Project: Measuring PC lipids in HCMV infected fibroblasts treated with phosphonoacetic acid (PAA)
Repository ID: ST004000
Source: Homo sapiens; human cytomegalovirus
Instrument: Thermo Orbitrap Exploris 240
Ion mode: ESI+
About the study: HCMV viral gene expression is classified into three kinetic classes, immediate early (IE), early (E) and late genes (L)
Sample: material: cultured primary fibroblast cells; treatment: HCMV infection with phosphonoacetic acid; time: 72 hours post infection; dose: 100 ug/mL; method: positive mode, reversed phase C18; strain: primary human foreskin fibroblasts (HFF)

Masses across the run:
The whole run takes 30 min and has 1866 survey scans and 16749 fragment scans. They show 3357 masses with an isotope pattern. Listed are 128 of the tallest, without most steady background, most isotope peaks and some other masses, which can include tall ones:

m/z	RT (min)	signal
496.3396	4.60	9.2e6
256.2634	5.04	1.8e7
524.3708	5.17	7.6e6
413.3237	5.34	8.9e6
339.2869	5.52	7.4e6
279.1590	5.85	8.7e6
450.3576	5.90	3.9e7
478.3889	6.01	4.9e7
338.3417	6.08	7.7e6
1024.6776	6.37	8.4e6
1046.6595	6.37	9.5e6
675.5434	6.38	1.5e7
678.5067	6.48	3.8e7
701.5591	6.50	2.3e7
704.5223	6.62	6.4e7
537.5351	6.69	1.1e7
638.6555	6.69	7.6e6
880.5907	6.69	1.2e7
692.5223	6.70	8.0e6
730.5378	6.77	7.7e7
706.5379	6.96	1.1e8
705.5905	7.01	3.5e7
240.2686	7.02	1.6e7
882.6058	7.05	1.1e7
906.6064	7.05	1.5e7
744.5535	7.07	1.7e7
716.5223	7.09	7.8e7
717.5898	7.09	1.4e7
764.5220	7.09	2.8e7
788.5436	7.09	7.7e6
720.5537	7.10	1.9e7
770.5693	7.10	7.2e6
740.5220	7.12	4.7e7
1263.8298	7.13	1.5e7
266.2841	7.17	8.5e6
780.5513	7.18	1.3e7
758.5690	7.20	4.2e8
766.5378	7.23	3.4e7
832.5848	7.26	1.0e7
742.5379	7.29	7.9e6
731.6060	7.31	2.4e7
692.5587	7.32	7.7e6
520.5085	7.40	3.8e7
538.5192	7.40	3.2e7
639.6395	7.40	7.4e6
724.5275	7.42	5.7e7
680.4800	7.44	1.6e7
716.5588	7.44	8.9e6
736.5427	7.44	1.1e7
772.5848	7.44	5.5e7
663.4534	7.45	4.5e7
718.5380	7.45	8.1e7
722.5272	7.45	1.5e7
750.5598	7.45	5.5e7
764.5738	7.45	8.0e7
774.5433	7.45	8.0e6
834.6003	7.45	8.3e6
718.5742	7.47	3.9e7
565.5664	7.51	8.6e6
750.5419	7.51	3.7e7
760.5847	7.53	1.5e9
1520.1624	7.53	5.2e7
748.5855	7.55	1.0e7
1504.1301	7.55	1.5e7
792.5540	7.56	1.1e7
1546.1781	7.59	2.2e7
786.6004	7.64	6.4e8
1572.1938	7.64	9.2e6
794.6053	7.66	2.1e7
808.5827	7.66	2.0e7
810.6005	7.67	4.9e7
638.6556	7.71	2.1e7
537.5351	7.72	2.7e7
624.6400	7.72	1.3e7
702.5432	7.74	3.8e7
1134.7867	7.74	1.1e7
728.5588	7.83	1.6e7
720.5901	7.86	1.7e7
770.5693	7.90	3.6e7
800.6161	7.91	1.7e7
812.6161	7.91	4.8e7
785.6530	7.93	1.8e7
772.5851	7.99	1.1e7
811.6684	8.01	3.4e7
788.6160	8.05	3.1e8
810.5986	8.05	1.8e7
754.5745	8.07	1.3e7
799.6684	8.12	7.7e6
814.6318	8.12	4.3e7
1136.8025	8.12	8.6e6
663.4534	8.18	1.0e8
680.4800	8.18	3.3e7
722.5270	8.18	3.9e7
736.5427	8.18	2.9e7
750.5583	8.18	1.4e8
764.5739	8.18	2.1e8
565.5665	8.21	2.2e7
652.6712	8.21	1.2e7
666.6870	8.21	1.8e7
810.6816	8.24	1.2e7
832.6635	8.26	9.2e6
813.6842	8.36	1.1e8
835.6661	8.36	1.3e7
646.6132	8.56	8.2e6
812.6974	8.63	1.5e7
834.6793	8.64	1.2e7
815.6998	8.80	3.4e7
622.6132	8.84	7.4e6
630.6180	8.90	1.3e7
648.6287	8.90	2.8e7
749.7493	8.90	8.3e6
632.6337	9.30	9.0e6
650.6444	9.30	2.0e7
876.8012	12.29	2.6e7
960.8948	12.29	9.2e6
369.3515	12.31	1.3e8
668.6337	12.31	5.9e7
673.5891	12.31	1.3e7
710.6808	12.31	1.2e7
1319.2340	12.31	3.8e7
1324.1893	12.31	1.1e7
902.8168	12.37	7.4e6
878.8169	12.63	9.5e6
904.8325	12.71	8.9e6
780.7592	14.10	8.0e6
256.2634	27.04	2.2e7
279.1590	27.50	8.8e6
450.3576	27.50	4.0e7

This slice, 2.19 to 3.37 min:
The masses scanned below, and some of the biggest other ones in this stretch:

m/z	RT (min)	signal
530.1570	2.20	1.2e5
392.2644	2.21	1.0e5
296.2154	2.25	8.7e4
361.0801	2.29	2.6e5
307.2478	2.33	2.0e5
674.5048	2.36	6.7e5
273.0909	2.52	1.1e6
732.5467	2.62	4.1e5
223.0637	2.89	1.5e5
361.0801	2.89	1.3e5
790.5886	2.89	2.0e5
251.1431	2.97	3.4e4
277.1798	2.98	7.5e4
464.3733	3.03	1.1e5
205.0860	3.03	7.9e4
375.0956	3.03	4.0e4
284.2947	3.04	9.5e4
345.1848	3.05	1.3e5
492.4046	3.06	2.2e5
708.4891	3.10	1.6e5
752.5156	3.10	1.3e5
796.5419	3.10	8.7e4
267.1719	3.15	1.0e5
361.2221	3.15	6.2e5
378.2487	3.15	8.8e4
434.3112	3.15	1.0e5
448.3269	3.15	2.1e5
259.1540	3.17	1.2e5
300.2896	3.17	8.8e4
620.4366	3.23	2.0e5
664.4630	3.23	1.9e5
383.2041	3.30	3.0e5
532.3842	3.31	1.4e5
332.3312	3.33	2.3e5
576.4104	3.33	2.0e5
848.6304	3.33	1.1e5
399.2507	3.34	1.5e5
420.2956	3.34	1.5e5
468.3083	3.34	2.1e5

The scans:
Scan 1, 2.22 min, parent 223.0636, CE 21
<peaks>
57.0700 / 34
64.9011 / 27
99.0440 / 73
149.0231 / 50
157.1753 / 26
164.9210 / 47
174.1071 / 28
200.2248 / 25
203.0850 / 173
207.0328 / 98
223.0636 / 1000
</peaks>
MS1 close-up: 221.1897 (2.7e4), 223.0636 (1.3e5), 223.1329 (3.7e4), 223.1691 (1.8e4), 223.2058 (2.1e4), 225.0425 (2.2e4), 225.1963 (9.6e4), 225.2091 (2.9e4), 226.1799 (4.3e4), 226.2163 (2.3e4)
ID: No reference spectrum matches. Formula: undetermined.

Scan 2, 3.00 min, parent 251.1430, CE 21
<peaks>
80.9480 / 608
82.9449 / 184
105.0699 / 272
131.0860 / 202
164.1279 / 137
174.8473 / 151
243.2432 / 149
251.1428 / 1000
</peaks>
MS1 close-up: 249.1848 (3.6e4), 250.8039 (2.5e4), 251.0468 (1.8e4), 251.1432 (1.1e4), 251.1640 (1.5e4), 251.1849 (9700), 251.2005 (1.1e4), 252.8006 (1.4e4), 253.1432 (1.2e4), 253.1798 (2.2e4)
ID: Tentative composition C18H19O+. May be an in-source fragment. The spectrum may be mixed.

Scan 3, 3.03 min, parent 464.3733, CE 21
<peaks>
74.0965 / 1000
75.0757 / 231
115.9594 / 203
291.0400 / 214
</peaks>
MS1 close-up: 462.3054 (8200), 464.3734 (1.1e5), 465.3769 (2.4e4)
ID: Tentative composition C28H50NO4+. Confidence 0.56.
Peak formulas, by exact mass:
  74.0965 = C4H12N+

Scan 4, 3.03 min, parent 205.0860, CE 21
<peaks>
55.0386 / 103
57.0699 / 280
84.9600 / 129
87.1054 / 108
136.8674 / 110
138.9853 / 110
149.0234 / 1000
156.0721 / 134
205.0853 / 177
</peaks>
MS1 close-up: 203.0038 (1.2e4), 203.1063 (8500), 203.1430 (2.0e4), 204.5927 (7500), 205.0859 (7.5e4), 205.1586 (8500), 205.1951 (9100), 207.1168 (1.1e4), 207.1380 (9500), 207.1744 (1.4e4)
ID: Composition C12H13O3+; not identified further. Confidence 0.97.
Peak formulas, by exact mass:
  57.0699 = C4H9+
  149.0234 = C8H5O3+ (loss of C4H8)
  205.0853 = C12H13O3+ precursor

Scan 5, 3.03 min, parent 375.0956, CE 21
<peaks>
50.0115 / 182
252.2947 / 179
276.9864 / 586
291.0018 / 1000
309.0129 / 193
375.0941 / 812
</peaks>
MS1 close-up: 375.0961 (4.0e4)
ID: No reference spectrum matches. Ranked ion formulas (unconfirmed): C20H24BrO2+, score 0.35.

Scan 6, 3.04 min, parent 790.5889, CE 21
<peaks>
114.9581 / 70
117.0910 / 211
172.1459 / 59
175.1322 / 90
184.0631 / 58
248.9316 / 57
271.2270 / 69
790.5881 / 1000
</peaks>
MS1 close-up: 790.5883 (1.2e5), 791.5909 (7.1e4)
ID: Likely CC(O)COC(C)COC(C)COC(C)COC(C)COC(C)COC(C)COC(C)COC(C)COC(C)COC(C)COC(C)COC(C)CO (C39H80O14, [M+NH4]+). Confidence 0.71. Class: Organooxygen compounds. This scan alone may not settle the call.
Chance of each structure for C39H80O14 [M+NH4]+:
  CC(O)COC(C)COC(C)COC(C)COC(C)COC(C)COC(C)COC(C)COC(C)COC(C)COC(C)COC(C)COC(C)CO 0.71
  none of these 0.29
Peak formulas, by exact mass:
  117.0910 = C6H13O2+
  175.1322 = C9H19O3+
  271.2270 = C16H31O3+
  790.5881 = C39H84NO14+ precursor

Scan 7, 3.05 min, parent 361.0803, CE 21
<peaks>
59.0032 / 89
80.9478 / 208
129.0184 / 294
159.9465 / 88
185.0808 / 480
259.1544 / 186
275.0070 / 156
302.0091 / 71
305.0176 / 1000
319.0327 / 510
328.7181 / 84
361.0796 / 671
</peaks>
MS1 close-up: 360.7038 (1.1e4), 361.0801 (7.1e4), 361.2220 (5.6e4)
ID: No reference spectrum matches. Formula: undetermined. Neutral losses: C3H6 to 319.0327, C4H8 to 305.0176.

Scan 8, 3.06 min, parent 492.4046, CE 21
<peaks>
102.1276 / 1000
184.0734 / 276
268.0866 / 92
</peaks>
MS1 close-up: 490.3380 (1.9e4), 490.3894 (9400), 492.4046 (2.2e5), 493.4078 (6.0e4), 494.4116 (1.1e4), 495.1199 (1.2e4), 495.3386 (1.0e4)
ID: Tentative composition C30H54NO4+. This scan alone may not settle the call. Confidence 0.72.
Peak formulas, by exact mass:
  102.1276 = C6H16N+

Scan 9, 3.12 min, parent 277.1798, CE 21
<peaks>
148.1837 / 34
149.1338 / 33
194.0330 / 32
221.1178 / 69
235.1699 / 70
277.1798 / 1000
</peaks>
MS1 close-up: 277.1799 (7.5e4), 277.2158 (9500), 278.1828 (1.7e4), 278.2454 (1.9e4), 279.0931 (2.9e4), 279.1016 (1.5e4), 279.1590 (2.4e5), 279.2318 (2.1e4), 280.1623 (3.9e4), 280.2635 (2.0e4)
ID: Composition C17H25O3+; not identified further. Confidence 0.97.
Peak formulas, by exact mass:
  221.1178 = C13H17O3+ (loss of C4H8)
  235.1699 = C15H23O2+ (loss of C2H2O)
  277.1798 = C17H25O3+ precursor

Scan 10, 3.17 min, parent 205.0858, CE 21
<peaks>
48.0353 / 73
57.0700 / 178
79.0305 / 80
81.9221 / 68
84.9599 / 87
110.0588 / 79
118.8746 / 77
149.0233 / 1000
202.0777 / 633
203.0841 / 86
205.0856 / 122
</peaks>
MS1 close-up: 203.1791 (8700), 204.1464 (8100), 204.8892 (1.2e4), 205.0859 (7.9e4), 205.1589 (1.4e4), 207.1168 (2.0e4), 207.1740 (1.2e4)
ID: Tentative composition C12H13O3+. Confidence 0.65.
Chance of each structure for C12H14O4 [M+H-H2O]+:
  Monobutyl phthalate, CCCCOC(=O)c1ccccc1C(=O)O 0.29
  none of these 0.71
Peak formulas, by exact mass:
  57.0700 = C4H9+
  149.0233 = C8H5O3+ (loss of C4H8)

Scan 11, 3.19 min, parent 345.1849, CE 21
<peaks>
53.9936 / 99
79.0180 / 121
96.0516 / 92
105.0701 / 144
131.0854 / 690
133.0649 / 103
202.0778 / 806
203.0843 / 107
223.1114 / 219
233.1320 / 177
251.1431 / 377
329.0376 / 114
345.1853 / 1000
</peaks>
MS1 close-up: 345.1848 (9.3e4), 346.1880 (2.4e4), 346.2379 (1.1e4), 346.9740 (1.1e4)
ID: Composition C24H25O2+; not identified further. Confidence 0.98.
Peak formulas, by exact mass:
  79.0180 = C5H3O+
  105.0701 = C8H9+
  131.0854 = C10H11+
  133.0649 = C9H9O+
  202.0778 = C16H10+•
  223.1114 = C16H15O+
  233.1320 = C18H17+
  251.1431 = C18H19O+ (loss of C6H6O)
  345.1853 = C24H25O2+ precursor

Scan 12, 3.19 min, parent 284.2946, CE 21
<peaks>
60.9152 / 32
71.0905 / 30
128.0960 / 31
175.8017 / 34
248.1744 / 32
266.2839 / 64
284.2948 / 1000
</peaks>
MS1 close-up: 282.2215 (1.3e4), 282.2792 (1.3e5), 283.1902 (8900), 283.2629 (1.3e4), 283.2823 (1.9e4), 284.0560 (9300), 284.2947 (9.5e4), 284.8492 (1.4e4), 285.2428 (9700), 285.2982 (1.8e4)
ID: Composition C18H38NO+; not identified further.

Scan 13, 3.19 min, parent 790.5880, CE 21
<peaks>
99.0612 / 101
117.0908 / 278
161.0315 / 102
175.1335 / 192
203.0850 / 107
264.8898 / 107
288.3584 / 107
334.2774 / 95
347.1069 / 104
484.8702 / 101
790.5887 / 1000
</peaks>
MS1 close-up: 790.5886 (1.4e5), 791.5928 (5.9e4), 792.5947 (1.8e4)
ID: Composition C39H84NO14+; not identified further. Confidence 0.92. Class: Organooxygen compounds. This scan alone may not settle the call.
Peak formulas, by exact mass:
  117.0908 = C6H13O2+
  175.1335 = C9H19O3+
  203.0850 = C16H11+
  790.5887 = C39H84NO14+ precursor

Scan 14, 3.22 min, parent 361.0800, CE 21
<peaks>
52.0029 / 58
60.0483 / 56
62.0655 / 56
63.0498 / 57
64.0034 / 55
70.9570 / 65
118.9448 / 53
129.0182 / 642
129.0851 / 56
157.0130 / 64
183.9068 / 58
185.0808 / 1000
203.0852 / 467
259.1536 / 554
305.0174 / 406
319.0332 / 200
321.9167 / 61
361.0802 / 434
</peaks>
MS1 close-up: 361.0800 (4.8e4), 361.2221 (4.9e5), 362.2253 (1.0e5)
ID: Likely metal adduct ion. This scan alone may not settle the call. Confidence 0.74. The spectrum may be mixed.

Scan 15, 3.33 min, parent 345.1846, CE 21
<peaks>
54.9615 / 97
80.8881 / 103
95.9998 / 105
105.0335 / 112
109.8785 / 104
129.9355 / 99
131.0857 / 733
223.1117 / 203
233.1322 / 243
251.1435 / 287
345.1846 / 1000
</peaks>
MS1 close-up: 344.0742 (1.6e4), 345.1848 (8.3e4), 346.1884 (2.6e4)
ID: Tentative composition C24H25O2+. Confidence 0.76.
Peak formulas, by exact mass:
  105.0335 = C7H5O+
  131.0857 = C10H11+
  223.1117 = C16H15O+
  233.1322 = C18H17+
  251.1435 = C18H19O+ (loss of C6H6O)
  345.1846 = C24H25O2+ precursor

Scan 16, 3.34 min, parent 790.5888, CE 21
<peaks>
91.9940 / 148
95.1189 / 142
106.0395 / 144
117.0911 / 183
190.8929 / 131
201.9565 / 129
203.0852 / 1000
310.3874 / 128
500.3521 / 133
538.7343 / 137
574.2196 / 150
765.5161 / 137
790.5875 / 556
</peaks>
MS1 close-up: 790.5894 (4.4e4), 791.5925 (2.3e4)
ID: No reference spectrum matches. Formula: undetermined.

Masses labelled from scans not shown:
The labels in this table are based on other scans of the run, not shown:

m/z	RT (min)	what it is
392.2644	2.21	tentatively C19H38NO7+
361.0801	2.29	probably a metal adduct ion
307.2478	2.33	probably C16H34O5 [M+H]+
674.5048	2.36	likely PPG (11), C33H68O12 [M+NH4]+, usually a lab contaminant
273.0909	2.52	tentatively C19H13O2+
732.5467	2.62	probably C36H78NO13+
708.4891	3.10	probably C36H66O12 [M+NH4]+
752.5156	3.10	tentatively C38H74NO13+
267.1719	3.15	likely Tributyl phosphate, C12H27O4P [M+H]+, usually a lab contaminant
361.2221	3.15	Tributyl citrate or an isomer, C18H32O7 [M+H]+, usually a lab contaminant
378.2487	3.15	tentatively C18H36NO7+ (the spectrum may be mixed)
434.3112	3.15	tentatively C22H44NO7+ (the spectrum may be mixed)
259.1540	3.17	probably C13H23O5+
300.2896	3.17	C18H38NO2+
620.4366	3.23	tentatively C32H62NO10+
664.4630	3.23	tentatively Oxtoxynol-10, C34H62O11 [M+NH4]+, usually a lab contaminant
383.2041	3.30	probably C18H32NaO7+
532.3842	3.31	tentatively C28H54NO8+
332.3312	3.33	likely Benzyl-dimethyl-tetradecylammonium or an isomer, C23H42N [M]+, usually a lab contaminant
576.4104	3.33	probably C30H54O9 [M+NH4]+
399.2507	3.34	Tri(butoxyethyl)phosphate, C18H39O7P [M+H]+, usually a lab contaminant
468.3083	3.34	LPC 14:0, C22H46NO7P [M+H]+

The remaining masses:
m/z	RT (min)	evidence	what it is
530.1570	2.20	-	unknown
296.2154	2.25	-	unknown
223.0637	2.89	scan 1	unknown
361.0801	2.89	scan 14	probably a metal adduct ion
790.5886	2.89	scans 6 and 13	likely CC(O)COC(C)COC(C)COC(C)COC(C)COC(C)COC(C)COC(C)COC(C)COC(C)COC(C)COC(C)COC(C)CO, C39H80O14 [M+NH4]+, usually a lab contaminant
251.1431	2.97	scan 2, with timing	C18H19O+, probably an in-source fragment of the molecule that gives 345.1848 (C24H25O2+)
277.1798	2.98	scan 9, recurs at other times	C17H25O3+ (perhaps background, or a peak's tail)
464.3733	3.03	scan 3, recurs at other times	tentatively C28H50NO4+ (perhaps background, or a peak's tail)
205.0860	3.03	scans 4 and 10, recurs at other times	C12H13O3+ (perhaps background, or a peak's tail)
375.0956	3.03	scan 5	unknown
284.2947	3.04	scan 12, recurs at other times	probably C18H38NO+ (perhaps background, or a peak's tail)
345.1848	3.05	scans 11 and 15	C24H25O2+
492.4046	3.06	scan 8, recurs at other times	tentatively C30H54NO4+ (perhaps background, or a peak's tail)
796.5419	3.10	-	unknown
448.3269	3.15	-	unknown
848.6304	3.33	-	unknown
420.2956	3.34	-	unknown